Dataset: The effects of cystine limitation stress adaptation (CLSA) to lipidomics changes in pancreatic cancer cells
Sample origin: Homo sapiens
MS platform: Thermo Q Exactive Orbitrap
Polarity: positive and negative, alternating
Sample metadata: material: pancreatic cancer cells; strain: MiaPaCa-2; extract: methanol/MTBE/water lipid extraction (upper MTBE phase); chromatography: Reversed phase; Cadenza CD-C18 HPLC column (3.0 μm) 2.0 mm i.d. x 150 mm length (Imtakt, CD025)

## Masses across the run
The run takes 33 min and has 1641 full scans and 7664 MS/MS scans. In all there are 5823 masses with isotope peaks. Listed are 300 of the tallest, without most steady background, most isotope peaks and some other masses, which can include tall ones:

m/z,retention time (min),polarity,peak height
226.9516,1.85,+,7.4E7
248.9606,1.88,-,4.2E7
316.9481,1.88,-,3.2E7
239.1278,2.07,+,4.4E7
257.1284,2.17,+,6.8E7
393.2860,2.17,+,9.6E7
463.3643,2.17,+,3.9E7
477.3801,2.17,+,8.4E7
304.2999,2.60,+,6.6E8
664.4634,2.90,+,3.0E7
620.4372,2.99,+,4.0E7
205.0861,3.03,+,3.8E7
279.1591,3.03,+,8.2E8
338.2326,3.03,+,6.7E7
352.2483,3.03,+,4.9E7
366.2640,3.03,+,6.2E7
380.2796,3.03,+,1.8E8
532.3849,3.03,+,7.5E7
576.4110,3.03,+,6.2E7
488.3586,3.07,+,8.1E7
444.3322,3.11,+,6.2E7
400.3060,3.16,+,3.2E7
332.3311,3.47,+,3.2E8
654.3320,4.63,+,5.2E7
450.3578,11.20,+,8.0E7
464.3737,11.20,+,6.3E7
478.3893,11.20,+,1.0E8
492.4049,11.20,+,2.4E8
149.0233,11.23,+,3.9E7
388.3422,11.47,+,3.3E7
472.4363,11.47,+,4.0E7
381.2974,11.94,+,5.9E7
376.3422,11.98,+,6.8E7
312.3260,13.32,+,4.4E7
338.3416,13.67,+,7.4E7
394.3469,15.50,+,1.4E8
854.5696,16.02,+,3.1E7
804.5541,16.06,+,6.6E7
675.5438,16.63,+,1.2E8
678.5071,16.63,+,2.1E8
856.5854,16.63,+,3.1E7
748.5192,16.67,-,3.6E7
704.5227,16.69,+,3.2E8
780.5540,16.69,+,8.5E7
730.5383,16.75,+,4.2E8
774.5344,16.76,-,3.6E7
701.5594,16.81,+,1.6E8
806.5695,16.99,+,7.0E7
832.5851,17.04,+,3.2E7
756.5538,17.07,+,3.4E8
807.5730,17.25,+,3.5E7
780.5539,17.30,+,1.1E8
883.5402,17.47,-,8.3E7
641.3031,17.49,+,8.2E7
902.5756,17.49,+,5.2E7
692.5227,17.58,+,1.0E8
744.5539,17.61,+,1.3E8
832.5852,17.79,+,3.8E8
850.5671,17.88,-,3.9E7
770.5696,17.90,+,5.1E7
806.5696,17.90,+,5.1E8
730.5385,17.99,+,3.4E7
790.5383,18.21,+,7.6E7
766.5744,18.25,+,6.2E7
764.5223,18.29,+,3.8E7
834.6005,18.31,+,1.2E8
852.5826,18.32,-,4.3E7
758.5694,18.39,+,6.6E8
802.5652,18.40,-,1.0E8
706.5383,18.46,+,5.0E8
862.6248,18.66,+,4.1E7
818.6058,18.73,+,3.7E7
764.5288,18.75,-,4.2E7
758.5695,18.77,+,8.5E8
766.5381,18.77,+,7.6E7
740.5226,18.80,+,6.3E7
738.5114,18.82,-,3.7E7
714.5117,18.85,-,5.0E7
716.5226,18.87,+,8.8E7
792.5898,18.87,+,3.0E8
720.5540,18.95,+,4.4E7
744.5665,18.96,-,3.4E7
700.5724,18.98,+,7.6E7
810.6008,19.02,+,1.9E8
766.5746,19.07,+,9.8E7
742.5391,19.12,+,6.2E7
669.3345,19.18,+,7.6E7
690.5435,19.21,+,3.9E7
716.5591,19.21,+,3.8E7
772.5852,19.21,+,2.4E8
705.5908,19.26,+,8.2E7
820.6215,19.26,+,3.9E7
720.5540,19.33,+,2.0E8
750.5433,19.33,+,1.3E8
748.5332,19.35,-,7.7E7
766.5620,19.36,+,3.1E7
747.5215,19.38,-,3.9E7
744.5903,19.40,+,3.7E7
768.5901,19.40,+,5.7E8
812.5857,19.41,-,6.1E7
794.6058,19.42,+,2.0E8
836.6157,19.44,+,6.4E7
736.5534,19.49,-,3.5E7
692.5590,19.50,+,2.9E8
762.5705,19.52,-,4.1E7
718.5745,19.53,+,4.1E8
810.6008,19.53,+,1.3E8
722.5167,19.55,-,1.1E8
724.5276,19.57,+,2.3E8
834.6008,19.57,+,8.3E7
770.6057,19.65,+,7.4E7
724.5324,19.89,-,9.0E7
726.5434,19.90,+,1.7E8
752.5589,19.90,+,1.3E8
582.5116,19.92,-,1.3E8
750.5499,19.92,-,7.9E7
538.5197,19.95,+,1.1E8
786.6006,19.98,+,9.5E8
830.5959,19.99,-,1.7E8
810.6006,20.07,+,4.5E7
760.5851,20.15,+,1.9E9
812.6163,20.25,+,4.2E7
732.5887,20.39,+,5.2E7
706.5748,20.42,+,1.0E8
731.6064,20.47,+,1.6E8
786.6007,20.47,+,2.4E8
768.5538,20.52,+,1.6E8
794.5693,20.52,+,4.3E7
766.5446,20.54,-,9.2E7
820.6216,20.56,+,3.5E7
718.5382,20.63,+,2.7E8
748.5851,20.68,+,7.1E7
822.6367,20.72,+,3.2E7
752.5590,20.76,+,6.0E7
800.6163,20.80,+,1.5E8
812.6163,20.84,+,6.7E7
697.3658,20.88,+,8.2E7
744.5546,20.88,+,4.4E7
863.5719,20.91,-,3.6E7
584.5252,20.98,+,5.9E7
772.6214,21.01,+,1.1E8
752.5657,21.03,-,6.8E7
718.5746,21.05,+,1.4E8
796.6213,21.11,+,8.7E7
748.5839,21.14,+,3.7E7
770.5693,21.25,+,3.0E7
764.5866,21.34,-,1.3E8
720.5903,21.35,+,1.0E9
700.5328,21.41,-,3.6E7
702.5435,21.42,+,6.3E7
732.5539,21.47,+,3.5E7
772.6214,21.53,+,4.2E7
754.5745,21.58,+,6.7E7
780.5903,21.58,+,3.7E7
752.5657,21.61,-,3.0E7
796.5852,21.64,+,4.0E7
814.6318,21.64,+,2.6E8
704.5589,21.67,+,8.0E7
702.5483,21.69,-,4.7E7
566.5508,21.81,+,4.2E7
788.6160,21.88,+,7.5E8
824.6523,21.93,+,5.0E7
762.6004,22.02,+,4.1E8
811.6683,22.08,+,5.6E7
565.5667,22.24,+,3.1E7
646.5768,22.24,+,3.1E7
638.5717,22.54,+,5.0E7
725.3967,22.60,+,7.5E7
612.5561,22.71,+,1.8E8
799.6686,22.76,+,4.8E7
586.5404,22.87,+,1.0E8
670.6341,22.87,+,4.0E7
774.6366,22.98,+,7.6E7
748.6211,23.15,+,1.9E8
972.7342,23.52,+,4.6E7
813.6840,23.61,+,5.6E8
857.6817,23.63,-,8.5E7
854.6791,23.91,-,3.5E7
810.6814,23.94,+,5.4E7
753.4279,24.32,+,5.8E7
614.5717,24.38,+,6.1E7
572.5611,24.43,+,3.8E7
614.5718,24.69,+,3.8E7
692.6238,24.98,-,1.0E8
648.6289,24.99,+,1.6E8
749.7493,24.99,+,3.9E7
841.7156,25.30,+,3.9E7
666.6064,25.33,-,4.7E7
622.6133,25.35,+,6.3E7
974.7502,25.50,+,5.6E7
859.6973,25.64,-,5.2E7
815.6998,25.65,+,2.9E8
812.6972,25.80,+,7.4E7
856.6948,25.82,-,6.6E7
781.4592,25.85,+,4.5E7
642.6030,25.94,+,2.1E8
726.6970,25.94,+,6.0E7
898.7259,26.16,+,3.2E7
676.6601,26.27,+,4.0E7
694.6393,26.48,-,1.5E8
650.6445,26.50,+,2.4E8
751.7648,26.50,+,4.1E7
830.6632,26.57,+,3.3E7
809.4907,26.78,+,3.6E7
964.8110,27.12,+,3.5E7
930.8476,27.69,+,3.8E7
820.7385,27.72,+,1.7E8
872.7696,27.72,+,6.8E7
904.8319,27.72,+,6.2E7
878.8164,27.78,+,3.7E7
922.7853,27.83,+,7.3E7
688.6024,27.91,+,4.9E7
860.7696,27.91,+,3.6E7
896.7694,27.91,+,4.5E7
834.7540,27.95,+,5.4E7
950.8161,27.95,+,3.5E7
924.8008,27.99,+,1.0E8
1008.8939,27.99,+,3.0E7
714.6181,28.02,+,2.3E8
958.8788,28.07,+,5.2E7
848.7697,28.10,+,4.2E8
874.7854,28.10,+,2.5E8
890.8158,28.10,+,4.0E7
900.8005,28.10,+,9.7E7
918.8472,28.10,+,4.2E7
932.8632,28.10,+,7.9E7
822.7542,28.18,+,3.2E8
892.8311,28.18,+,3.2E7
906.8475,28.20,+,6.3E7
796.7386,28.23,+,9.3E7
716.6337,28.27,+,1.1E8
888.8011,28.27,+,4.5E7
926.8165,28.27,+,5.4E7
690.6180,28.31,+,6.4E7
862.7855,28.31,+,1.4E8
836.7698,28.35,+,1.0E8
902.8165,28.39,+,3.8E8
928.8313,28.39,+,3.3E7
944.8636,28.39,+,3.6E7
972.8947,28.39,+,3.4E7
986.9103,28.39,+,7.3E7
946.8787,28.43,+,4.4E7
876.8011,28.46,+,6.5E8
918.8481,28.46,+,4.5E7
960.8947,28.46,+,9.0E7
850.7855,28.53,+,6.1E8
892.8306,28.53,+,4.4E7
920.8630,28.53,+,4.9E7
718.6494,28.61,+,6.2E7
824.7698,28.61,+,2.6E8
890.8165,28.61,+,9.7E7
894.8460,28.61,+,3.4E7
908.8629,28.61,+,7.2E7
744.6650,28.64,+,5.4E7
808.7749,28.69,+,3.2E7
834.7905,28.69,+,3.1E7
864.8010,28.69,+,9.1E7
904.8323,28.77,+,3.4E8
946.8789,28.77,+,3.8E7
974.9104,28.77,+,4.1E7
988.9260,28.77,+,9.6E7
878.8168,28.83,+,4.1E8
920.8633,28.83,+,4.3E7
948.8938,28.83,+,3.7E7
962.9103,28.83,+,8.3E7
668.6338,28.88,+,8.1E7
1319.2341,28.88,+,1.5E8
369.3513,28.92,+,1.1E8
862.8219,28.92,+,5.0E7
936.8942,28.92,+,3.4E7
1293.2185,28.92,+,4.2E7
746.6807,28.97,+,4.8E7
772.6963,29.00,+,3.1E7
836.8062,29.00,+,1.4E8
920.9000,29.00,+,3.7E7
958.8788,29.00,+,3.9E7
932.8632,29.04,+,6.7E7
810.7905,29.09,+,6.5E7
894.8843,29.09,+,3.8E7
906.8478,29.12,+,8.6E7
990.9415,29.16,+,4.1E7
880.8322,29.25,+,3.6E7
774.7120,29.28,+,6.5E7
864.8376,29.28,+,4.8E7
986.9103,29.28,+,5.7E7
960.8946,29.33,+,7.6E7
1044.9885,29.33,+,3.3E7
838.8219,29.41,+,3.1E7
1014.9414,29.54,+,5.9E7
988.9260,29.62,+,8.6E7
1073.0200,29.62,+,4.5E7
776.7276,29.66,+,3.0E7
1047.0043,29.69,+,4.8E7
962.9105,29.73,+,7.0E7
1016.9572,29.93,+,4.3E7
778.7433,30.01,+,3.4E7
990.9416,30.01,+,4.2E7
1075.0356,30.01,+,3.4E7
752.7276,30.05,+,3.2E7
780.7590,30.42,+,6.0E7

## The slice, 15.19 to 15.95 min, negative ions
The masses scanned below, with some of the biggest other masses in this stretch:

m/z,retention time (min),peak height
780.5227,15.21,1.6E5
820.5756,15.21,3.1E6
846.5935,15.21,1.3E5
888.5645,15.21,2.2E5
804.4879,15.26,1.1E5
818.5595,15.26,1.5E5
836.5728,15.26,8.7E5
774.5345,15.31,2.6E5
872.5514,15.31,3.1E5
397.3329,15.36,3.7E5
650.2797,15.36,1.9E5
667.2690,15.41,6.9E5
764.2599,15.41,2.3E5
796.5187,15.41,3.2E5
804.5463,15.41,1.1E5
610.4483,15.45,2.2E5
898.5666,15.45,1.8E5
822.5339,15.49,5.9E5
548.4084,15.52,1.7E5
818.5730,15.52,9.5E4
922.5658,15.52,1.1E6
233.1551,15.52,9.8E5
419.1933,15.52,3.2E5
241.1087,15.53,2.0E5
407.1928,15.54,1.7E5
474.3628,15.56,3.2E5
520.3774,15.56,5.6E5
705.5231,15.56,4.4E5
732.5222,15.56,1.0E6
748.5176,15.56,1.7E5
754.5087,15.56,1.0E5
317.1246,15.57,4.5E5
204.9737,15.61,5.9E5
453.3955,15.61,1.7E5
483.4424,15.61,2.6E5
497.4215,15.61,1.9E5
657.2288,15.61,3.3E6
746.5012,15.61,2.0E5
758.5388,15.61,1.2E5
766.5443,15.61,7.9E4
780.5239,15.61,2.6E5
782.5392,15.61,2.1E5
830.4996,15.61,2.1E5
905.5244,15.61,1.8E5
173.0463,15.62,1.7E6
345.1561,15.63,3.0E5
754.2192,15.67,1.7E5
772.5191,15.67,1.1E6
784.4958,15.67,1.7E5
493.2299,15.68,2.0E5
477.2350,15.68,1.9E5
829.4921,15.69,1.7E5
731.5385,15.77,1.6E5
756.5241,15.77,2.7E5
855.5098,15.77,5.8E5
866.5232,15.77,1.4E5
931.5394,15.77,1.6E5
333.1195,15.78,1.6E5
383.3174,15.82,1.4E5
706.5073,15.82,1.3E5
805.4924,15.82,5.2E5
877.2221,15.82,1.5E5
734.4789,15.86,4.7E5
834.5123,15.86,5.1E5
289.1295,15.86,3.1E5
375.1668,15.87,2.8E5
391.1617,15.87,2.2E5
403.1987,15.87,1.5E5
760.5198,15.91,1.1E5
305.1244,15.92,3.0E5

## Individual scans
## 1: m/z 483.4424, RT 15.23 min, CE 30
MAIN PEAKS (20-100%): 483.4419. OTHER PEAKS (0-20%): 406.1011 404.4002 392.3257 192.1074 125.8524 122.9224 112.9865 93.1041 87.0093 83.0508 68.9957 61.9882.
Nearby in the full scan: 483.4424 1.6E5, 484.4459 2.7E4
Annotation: By mass alone: 87.0093 C3H3O3-, 83.0508 C5H7O-.

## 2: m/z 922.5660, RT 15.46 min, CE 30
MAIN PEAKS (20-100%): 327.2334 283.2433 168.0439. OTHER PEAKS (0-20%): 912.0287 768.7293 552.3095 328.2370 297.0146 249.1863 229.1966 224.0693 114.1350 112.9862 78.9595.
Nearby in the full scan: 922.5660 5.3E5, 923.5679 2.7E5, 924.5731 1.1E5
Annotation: Probably PC 44:12, C52H80NO8P, as [M+HCOO]-.
Assigned peaks: 552.3095 C29H47NO7P-; 327.2334 C22H31O2-; 283.2433 C21H31-; 249.1863 C16H25O2-; 229.1966 C17H25-; 224.0693 C7H15NO5P-; 168.0439 C4H11NO4P-

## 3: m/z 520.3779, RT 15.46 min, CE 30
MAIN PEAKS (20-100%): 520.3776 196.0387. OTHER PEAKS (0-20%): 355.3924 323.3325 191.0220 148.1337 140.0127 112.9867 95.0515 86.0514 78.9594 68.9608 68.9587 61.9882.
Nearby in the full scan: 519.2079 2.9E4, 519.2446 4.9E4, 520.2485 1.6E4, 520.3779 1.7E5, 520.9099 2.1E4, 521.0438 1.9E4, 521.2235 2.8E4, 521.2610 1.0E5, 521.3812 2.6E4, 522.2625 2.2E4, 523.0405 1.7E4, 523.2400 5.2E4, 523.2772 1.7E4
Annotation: Composition C27H55NO6P-; not identified further.
Assigned peaks: 520.3776 C27H55NO6P- precursor; 323.3325 C22H43O-; 196.0387 C5H11NO5P-; 140.0127 C2H7NO4P-; 78.9594 O3P-

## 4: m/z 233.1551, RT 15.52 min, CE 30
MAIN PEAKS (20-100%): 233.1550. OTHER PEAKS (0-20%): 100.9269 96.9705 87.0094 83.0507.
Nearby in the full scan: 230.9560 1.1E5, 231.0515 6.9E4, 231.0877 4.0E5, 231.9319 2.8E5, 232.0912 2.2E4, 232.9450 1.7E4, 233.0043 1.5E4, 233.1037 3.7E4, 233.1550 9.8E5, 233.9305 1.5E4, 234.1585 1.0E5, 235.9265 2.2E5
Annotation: Best ion formula, uncertain: C15H21O2-.

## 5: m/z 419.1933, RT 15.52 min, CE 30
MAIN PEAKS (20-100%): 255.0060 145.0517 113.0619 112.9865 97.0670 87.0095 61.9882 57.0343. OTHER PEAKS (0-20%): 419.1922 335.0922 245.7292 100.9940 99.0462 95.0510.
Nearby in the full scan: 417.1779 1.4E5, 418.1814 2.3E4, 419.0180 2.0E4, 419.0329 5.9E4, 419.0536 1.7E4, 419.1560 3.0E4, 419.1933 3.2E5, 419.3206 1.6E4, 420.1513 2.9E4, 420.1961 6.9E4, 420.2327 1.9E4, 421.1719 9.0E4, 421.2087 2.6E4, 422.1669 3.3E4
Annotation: Reads as magnesium adduct ion (MgC18H34NO6Cl-).

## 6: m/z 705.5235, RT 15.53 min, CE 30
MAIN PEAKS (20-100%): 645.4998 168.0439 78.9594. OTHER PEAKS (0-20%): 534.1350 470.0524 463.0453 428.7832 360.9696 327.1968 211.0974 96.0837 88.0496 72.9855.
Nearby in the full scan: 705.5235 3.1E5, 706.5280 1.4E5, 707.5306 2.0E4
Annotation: [M+HCOO]- of SM 31:1;O2, C36H73N2O6P.
Assigned peaks: 645.4998 C35H70N2O6P- loss of C2H4O2; 327.1968 C21H27O3-; 211.0974 C11H15O4-; 168.0439 C4H11NO4P-; 78.9594 O3P-

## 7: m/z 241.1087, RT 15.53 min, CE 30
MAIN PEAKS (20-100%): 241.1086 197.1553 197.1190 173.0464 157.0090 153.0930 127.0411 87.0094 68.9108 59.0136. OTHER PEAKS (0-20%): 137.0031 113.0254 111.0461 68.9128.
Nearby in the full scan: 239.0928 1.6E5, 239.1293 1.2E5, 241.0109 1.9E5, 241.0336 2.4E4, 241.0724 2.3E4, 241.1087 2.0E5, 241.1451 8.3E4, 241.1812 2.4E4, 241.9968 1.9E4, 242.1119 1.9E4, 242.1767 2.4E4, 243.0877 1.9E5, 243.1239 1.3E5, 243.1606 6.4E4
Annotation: Best ion formula, uncertain: C12H17O5-. Another ion of the same compound would help confirm this. The spectrum may be mixed.
Assigned peaks: 241.1086 C12H17O5- precursor; 197.1190 C11H17O3- loss of CO2; 173.0464 C7H9O5- loss of C5H8; 153.0930 C9H13O2- loss of C3H4O3; 127.0411 C6H7O3-; 113.0254 C5H5O3-; 111.0461 C6H7O2-; 87.0094 C3H3O3-; 59.0136 C2H3O2-

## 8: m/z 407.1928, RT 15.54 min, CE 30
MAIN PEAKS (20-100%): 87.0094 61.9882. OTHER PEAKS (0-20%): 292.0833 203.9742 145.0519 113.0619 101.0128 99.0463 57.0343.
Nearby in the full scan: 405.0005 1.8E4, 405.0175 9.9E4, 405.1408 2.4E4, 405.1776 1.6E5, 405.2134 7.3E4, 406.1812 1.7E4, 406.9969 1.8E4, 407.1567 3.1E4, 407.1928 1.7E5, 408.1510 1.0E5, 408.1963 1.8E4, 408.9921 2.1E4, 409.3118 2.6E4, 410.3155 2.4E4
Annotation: By mass alone: 87.0094 C3H3O3-, 57.0343 C3H5O-.

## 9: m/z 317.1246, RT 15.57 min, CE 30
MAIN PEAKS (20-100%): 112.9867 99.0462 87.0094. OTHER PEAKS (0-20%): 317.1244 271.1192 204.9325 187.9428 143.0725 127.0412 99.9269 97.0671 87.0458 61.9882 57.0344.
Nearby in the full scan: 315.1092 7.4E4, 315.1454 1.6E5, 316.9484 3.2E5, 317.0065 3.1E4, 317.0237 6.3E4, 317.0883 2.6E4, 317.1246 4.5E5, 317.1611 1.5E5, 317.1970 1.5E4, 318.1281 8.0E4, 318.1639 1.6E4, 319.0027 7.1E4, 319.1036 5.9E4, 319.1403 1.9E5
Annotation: Best ion formula, uncertain: C14H21O8-. Another ion of the same compound would help confirm this. The spectrum may be mixed.

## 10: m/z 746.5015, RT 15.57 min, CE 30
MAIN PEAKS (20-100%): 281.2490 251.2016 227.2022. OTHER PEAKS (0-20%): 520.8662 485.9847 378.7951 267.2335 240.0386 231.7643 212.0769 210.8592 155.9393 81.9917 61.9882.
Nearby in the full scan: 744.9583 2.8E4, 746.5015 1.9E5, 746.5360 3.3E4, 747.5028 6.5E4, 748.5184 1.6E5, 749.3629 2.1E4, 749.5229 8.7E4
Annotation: Tentative formulas, best first: C46H68NO7-, score 0.53. If C46H68NO7-: peaks explained: 281.2490 C18H33O2-, 267.2335 C17H31O2-, 251.2016 C16H27O2-, 227.2022 C14H27O2-, 212.0769 C6H14NO7-.

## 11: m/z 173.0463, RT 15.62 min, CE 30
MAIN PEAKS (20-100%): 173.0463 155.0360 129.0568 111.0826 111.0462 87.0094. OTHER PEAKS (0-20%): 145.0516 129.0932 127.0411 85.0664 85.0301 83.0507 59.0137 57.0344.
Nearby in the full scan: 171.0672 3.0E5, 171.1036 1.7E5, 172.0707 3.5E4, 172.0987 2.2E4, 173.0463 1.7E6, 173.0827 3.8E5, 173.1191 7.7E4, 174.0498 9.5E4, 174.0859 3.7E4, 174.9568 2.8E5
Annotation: Composition C7H9O5-; not identified further.
Assigned peaks: 173.0463 C7H9O5- precursor; 155.0360 C7H7O4- loss of H2O; 145.0516 C6H9O4- loss of CO; 129.0568 C6H9O3- loss of CO2; 127.0411 C6H7O3- loss of CH2O2; 111.0462 C6H7O2- loss of CH2O3; 87.0094 C3H3O3- loss of C4H6O2; 85.0664 C5H9O- loss of C2O4; 85.0301 C4H5O2- loss of C3H4O3; 83.0507 C5H7O- loss of C2H2O4; 59.0137 C2H3O2-; 57.0344 C3H5O-

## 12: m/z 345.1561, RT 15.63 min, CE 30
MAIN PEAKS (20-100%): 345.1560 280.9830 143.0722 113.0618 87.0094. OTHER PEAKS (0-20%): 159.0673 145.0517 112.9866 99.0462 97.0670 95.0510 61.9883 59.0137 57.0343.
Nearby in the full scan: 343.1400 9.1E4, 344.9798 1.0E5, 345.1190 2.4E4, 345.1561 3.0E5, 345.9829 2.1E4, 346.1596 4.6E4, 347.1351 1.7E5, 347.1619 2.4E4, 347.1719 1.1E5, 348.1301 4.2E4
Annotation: Best ion formula, uncertain: C16H25O8-. This spectrum alone may not be enough to confirm it.
Assigned peaks: 345.1560 C16H25O8- precursor; 159.0673 C7H11O4-; 145.0517 C6H9O4-; 143.0722 C7H11O3-; 113.0618 C6H9O2-; 95.0510 C6H7O-; 87.0094 C3H3O3-; 59.0137 C2H3O2-; 57.0343 C3H5O-

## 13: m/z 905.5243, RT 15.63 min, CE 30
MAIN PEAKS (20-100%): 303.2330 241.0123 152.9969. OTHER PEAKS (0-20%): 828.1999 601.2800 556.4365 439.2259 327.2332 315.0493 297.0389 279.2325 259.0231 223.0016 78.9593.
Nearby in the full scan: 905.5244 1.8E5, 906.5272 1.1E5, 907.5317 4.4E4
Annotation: Likely formula C49H79O13P ([M-H]-, ion C49H78O13P-). Likely class: Glycerophospholipids.
Assigned peaks: 439.2259 C23H36O6P-; 327.2332 C22H31O2-; 315.0493 C9H16O10P-; 303.2330 C20H31O2-; 297.0389 C9H14O9P-; 279.2325 C18H31O2-; 259.0231 C6H12O9P-; 241.0123 C6H10O8P-; 223.0016 C6H8O7P-; 152.9969 C3H6O5P-; 78.9593 O3P-

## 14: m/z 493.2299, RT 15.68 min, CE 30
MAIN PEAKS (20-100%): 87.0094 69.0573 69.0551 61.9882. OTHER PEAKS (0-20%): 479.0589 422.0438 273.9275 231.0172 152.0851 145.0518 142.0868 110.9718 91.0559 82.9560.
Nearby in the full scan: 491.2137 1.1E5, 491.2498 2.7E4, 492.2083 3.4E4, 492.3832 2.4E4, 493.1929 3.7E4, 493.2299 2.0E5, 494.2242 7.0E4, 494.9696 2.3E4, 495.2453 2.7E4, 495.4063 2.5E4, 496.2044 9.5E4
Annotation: By mass alone: 91.0559 C7H7-, 87.0094 C3H3O3-.

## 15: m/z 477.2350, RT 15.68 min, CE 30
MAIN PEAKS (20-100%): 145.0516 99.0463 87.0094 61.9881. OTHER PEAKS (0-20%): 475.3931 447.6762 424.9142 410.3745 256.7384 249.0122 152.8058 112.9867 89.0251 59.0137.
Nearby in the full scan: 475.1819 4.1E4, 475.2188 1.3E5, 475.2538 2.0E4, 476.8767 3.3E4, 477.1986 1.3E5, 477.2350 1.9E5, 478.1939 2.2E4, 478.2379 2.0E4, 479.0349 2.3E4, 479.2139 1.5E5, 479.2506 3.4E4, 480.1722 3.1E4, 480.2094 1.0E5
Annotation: By mass alone: 89.0251 C3H5O3-, 87.0094 C3H3O3-, 59.0137 C2H3O2-. Possible markers: 89.0251 (lactate).

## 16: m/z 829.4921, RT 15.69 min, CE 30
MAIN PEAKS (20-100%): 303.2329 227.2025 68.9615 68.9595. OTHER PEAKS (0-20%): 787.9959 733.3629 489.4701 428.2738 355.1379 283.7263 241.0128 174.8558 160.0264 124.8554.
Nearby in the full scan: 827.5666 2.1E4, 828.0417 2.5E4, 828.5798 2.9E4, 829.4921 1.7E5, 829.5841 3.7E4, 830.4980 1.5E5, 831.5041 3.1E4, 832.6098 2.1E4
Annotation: [M-H]- of PI 14:0_20:4, C43H75O13P (rule-based lipid annotation).
Assigned peaks: 489.4701 C33H61O2-; 428.2738 C30H36O2-•; 303.2329 C20H31O2-; 241.0128 C6H10O8P-; 227.2025 C14H27O2-

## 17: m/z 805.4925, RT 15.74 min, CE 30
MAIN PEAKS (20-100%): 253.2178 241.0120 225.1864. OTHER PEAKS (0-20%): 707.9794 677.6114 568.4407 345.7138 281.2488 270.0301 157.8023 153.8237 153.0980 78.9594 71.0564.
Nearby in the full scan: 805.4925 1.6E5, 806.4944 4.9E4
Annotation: Likely formula C41H75O13P ([M-H]-, ion C41H74O13P-).
Assigned peaks: 281.2488 C18H33O2-; 253.2178 C16H29O2-; 241.0120 C6H10O8P-; 225.1864 C14H25O2-; 78.9594 O3P-

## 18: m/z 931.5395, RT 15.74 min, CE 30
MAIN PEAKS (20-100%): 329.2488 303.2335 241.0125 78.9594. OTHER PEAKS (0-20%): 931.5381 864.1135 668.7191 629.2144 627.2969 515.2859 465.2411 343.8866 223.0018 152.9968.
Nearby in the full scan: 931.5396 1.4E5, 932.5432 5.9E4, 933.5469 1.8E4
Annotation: Level 3: PI 20:4_22:5 | C51H81O13P | [M-H]-. Chain lengths come from the fragments; sn-positions and double-bond positions are open.
Assigned peaks: 931.5381 C51H80O13P- precursor; 627.2969 C31H48O11P-; 515.2859 C26H43O10-; 465.2411 C25H38O6P-; 329.2488 C22H33O2-; 303.2335 C20H31O2-; 241.0125 C6H10O8P-; 223.0018 C6H8O7P-; 152.9968 C3H6O5P-; 78.9594 O3P-

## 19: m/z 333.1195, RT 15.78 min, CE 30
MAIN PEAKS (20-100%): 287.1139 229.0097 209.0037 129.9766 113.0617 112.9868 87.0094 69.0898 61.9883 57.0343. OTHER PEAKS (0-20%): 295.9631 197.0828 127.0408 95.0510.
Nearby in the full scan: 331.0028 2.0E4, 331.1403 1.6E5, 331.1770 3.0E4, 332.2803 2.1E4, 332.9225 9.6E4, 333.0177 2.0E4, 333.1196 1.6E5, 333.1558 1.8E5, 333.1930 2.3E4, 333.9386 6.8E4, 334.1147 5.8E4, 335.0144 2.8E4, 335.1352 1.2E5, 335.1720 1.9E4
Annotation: Best ion formula, uncertain: C14H21O9-. Another ion of the same compound would help confirm this. The spectrum may be mixed.

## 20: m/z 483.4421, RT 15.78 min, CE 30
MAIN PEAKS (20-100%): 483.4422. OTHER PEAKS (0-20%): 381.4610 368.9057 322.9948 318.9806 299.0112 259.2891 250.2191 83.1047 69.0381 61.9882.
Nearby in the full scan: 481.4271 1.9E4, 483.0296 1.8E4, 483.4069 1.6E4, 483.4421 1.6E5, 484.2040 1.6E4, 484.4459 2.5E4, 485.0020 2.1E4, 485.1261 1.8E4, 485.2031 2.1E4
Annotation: Best ion formula, uncertain: C30H59O4-.

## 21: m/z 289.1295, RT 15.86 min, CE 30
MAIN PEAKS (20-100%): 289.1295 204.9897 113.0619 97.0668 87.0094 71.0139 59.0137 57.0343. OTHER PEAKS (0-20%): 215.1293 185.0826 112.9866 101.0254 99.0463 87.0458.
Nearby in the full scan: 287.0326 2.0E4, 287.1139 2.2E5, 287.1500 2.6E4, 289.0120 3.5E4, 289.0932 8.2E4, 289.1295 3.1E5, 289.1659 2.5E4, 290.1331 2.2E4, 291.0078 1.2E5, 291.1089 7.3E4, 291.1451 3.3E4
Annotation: Best ion formula, uncertain: C13H21O7-.
Assigned peaks: 289.1295 C13H21O7- precursor; 215.1293 C11H19O4- loss of C2H2O3; 185.0826 C9H13O4-; 101.0254 C4H5O3-; 97.0668 C6H9O-; 87.0458 C4H7O2-; 87.0094 C3H3O3-; 71.0139 C3H3O2-; 59.0137 C2H3O2-; 57.0343 C3H5O-

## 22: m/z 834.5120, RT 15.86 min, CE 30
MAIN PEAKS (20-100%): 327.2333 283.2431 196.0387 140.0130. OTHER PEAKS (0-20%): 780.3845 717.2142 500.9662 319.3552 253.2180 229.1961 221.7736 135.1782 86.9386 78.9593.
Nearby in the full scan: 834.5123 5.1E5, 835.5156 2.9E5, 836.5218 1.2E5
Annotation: Level 3: PE 22:6_22:6 | C49H74NO8P | [M-H]-. Double-bond positions are not determined.
Assigned peaks: 327.2333 C22H31O2-; 283.2431 C21H31-; 253.2180 C16H29O2-; 229.1961 C17H25-; 196.0387 C5H11NO5P-; 78.9593 O3P-

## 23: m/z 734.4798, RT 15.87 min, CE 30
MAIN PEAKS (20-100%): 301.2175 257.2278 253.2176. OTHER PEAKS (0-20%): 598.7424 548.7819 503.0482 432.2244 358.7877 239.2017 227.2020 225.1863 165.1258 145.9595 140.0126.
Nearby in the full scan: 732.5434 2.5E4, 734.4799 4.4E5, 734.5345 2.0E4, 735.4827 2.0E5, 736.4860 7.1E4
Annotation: [M-H]- of PE 16:1_20:5, C41H70NO8P (rule-based lipid annotation).
Assigned peaks: 301.2175 C20H29O2-; 257.2278 C19H29-; 253.2176 C16H29O2-; 239.2017 C15H27O2-; 227.2020 C14H27O2-; 225.1863 C14H25O2-; 140.0126 C2H7NO4P-

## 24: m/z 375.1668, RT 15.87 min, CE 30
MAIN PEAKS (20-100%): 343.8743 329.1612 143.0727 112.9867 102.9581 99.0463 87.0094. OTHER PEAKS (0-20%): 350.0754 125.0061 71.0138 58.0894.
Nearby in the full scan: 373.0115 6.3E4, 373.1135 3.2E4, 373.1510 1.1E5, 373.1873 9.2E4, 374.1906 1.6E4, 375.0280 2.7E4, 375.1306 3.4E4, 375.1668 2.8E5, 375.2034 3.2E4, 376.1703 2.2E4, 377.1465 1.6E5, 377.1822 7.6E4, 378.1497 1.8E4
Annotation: Best ion formula, uncertain: C17H27O9-. A better scan would help confirm this.

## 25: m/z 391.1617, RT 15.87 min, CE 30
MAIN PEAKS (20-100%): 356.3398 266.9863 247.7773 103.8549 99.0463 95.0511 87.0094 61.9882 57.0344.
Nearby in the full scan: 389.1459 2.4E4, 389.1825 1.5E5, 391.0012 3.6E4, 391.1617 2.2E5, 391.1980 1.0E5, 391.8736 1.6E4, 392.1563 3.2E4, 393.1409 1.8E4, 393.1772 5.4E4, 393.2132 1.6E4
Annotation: By mass alone: 95.0511 C6H7O-, 87.0094 C3H3O3-, 57.0344 C3H5O-.

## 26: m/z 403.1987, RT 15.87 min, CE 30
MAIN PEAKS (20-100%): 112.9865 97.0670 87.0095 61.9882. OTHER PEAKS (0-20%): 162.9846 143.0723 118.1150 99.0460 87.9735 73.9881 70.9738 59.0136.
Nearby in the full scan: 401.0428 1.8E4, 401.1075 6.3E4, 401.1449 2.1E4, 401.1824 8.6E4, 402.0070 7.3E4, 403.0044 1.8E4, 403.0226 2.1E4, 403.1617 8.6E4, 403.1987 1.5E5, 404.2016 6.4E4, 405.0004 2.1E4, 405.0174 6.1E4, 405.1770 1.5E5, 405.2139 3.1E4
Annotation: By mass alone: 99.0460 C5H7O2-, 87.0095 C3H3O3-, 59.0136 C2H3O2-.

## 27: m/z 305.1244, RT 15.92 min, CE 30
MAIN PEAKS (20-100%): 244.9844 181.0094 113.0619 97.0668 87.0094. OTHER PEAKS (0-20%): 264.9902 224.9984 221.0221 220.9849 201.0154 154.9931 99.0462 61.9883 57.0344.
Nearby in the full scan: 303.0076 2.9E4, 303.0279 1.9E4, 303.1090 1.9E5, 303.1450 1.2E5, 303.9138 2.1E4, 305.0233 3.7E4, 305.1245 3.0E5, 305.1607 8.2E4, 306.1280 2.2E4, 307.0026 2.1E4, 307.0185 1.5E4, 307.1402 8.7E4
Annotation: Best ion formula, uncertain: C13H21O8-. Another ion of the same compound would help confirm this.
Assigned peaks: 99.0462 C5H7O2-; 97.0668 C6H9O-; 87.0094 C3H3O3-; 57.0344 C3H5O-

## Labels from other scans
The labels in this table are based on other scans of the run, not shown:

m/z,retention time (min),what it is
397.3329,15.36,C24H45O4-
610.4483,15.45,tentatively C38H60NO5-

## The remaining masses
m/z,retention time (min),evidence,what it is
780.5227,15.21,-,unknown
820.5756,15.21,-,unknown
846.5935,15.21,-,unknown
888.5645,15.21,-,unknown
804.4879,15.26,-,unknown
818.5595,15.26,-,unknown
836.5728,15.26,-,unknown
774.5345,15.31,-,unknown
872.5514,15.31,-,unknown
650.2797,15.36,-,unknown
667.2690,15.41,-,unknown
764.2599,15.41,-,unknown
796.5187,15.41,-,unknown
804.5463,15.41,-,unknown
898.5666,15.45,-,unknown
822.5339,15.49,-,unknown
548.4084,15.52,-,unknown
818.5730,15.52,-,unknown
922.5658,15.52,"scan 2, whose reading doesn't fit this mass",unknown
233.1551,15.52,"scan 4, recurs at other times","tentatively C15H21O2- (perhaps background, or a peak's tail)"
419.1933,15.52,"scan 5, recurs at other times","probably a magnesium adduct ion (perhaps background, or a peak's tail)"
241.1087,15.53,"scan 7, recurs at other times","tentatively C12H17O5- (the spectrum may be mixed) (perhaps background, or a peak's tail)"
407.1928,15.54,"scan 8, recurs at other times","unknown (perhaps background, or a peak's tail)"
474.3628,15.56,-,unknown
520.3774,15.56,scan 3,C27H55NO6P-
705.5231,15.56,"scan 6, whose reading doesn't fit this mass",unknown
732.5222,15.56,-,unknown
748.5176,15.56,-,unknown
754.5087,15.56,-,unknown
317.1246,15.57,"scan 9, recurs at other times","tentatively C14H21O8- (the spectrum may be mixed) (perhaps background, or a peak's tail)"
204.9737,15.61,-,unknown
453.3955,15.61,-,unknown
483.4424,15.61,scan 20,tentatively C30H59O4-
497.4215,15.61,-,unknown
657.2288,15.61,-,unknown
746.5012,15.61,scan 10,unknown
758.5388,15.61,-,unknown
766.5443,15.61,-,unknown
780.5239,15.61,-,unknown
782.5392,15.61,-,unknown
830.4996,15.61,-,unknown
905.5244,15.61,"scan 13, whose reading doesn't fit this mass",unknown
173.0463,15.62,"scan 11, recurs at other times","C7H9O5- (perhaps background, or a peak's tail)"
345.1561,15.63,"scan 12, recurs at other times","tentatively C16H25O8- (perhaps background, or a peak's tail)"
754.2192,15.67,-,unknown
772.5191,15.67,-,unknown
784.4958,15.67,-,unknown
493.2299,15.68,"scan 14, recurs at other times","unknown (perhaps background, or a peak's tail)"
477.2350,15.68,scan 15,unknown
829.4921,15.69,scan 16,"PI 14:0_20:4, C43H75O13P [M-H]-"
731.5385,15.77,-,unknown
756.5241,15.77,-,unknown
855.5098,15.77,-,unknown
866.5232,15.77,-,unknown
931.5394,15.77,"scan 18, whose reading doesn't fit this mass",unknown
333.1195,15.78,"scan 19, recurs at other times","tentatively C14H21O9- (the spectrum may be mixed) (perhaps background, or a peak's tail)"
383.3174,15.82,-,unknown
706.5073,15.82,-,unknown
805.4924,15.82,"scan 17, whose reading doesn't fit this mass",unknown
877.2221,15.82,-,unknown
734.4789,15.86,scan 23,"PE 16:1_20:5, C41H70NO8P [M-H]-"
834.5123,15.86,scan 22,"PE 22:6_22:6, C49H74NO8P [M-H]-"
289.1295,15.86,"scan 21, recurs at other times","tentatively C13H21O7- (perhaps background, or a peak's tail)"
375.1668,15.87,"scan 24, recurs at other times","tentatively C17H27O9- (perhaps background, or a peak's tail)"
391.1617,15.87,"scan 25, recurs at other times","unknown (perhaps background, or a peak's tail)"
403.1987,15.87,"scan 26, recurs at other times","unknown (perhaps background, or a peak's tail)"
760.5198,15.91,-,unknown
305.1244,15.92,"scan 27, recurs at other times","tentatively C13H21O8- (perhaps background, or a peak's tail)"